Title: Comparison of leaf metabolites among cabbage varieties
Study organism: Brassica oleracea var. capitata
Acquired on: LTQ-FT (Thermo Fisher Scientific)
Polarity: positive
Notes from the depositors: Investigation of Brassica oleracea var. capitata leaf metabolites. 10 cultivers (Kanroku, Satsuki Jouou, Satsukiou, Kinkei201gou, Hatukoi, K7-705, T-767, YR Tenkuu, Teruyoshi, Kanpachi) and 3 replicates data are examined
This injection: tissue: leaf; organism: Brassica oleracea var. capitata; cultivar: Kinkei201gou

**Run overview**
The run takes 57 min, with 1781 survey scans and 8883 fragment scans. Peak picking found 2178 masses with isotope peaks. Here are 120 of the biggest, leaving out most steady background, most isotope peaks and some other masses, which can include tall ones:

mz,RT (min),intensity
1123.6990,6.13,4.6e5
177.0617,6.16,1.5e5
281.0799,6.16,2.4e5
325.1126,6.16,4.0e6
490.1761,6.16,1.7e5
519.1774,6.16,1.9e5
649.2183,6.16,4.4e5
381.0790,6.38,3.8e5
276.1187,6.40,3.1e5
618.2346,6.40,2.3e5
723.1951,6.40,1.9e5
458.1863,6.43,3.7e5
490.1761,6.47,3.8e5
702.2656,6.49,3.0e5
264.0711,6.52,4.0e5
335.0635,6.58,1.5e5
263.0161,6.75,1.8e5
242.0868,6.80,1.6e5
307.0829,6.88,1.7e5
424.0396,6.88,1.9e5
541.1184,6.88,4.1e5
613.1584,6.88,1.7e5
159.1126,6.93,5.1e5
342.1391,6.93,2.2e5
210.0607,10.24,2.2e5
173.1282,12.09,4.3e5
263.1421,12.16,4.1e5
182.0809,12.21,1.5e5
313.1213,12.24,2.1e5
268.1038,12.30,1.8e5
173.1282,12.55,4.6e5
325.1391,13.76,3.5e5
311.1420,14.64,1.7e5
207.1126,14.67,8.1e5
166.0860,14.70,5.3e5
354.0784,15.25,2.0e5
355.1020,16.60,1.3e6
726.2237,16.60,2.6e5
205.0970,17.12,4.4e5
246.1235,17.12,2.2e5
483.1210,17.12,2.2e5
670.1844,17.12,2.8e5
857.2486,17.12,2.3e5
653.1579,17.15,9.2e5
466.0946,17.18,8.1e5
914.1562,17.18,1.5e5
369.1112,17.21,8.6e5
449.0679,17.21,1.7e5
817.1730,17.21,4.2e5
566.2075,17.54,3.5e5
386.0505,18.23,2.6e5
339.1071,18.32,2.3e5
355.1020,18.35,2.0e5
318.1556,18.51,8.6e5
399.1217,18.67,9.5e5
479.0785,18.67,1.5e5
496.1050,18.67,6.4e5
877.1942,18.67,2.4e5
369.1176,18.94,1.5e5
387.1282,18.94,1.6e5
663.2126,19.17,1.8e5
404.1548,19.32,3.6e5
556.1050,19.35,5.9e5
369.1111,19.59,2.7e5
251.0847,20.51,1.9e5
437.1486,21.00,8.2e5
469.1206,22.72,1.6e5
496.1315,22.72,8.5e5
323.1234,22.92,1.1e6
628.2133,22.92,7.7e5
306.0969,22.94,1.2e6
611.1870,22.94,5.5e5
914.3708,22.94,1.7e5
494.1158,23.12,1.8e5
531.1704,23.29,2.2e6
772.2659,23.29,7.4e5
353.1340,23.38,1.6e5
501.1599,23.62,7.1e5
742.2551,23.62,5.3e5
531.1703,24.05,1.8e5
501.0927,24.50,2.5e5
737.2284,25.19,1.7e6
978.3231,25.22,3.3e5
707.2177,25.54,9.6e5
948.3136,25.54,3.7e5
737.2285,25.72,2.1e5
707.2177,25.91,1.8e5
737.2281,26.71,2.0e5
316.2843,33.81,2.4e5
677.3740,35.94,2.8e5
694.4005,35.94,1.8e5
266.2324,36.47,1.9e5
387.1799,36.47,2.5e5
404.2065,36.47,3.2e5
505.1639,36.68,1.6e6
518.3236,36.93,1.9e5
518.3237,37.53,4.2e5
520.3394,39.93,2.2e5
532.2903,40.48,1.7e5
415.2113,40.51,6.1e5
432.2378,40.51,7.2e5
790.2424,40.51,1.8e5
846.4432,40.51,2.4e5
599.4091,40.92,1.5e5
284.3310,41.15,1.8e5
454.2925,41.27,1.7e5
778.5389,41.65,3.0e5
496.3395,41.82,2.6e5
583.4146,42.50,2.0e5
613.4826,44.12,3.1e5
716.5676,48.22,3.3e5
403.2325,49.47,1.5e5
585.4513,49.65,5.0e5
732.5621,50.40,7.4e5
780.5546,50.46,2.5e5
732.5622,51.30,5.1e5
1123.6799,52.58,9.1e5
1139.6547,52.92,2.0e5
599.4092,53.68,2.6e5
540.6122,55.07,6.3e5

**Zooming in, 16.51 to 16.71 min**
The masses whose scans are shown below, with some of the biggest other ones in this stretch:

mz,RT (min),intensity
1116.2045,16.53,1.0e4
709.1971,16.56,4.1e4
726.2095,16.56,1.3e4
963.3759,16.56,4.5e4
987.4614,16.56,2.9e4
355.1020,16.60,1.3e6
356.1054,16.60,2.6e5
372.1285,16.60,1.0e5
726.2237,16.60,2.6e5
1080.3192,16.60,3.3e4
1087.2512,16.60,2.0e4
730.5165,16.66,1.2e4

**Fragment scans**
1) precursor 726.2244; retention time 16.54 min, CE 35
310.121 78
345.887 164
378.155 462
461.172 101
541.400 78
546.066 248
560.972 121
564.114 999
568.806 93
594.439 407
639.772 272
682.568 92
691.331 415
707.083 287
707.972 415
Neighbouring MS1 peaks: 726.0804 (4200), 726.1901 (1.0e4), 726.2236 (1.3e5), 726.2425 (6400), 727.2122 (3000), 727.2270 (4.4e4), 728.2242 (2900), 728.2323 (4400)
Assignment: Ion formula probably C32H40NO18+. Another ion of the same compound would help confirm this. Some main peaks are unassigned, so the spectrum may be mixed.

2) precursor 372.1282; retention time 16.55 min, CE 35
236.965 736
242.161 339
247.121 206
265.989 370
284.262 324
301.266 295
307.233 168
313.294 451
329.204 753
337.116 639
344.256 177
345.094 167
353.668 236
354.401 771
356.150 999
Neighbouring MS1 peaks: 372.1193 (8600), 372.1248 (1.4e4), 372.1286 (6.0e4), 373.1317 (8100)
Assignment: The ion is C16H22NO9+. Another ion of the same compound would help confirm this. Some main peaks are unassigned, so the spectrum may be mixed.

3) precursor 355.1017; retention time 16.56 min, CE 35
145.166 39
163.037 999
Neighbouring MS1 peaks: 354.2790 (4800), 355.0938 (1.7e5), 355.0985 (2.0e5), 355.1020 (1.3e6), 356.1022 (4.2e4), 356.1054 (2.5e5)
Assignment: The ion is C16H19O9+. This scan alone may not settle the call. Some main peaks are unassigned, so the spectrum may be mixed.

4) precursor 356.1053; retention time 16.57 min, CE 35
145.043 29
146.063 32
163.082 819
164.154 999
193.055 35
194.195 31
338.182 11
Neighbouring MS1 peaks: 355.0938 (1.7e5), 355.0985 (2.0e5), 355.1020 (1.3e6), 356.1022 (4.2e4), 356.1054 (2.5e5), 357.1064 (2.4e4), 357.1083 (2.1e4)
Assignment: Ion formula probably C16H19O9+. The selected precursor is its M+1 isotope peak.

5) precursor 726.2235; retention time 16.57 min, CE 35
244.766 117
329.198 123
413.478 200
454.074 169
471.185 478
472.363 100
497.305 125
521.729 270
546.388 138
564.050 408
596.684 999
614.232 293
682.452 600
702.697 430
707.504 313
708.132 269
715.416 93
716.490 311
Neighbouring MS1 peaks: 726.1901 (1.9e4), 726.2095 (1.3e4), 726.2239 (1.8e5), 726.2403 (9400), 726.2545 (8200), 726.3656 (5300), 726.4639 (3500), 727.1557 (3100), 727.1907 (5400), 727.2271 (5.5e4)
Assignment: The ion is C32H40NO18+. Another ion of the same compound would help confirm this. Some main peaks are unassigned, so the spectrum may be mixed.

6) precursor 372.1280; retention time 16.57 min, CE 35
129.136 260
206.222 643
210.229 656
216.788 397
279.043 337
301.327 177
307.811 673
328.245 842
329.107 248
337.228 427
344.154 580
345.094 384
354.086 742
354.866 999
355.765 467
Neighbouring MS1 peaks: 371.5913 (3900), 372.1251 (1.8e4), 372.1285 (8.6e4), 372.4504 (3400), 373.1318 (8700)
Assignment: The ion is C16H22NO9+. Another ion of the same compound would help confirm this. Some main peaks are unassigned, so the spectrum may be mixed.

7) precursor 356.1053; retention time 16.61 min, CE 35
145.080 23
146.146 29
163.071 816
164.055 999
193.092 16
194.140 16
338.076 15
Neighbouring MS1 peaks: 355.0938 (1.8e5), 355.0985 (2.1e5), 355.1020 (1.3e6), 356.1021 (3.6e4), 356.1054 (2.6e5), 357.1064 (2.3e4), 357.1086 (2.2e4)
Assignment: Ion formula probably C16H19O9+. The selected precursor is its M+1 isotope peak.

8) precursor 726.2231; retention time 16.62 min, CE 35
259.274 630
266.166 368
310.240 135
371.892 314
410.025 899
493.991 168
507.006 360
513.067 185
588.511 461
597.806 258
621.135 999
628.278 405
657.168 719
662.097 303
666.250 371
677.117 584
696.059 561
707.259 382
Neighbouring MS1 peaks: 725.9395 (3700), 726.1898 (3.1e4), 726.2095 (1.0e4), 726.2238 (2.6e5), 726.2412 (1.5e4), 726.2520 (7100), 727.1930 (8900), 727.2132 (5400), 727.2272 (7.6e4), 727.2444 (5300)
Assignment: Ion formula probably C32H40NO18+. Another ion of the same compound would help confirm this. Some main peaks are unassigned, so the spectrum may be mixed.

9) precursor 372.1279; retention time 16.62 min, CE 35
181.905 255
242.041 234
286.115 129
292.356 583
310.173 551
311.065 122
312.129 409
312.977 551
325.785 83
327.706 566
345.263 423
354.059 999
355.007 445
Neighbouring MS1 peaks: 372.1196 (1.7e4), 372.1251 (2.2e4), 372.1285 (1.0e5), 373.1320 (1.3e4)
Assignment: The ion is C16H22NO9+. Another ion of the same compound would help confirm this. Some main peaks are unassigned, so the spectrum may be mixed.

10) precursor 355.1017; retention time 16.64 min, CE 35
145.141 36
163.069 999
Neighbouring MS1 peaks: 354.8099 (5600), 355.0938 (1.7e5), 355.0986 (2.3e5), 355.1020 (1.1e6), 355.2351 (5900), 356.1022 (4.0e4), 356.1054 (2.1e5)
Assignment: The ion is C16H19O9+. This scan alone may not settle the call. Some main peaks are unassigned, so the spectrum may be mixed.

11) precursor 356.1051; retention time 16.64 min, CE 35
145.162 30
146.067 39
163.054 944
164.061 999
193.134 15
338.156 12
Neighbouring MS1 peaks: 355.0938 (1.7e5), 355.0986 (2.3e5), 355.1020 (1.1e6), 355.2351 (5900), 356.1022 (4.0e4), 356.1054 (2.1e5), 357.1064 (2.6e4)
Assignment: [M+H]+ of C16H18O9; probably Chlorogenic Acid, O=C(C=Cc1ccc(O)c(O)c1)OC1CC(O)(C(=O)O)CC(O)C1O or a near isomer. The selected precursor is its M+1 isotope peak. (p = 0.76)

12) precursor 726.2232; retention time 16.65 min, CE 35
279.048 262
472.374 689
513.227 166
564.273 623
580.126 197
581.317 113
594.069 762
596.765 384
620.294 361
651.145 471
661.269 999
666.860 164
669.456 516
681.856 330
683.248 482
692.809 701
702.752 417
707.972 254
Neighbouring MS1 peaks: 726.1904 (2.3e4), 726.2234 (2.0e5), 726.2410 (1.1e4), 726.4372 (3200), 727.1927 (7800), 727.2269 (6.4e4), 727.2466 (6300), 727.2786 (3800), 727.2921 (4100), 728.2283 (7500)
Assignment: Ion formula probably C32H40NO18+. Another ion of the same compound would help confirm this. Some main peaks are unassigned, so the spectrum may be mixed.

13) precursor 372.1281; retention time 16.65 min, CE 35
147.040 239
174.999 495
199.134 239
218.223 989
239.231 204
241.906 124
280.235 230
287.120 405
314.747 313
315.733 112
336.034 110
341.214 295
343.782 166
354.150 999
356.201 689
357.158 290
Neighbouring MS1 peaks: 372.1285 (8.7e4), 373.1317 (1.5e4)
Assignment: The ion is C16H22NO9+. Another ion of the same compound would help confirm this. Some main peaks are unassigned, so the spectrum may be mixed.

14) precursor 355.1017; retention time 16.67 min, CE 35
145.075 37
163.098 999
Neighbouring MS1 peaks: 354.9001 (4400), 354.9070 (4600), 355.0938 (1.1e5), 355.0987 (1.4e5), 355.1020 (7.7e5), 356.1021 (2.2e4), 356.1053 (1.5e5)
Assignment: The ion is C16H19O9+. This scan alone may not settle the call. Some main peaks are unassigned, so the spectrum may be mixed.

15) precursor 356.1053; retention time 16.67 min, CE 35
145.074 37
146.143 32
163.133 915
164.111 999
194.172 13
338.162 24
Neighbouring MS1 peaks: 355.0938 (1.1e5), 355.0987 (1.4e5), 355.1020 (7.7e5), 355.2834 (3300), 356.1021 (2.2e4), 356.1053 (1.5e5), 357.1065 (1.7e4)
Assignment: The ion is C16H19O9+. The selected precursor is its M+1 isotope peak.

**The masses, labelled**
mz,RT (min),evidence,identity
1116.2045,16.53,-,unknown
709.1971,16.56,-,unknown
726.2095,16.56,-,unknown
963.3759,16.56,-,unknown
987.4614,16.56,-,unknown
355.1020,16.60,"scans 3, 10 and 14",probably C16H19O9+ (the spectrum may be mixed)
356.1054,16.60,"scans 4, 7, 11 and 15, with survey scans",probably an isotope peak of 355.1020
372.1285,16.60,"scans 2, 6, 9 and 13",probably C16H22NO9+ (the spectrum may be mixed)
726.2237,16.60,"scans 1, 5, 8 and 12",tentatively C32H40NO18+ (the spectrum may be mixed)
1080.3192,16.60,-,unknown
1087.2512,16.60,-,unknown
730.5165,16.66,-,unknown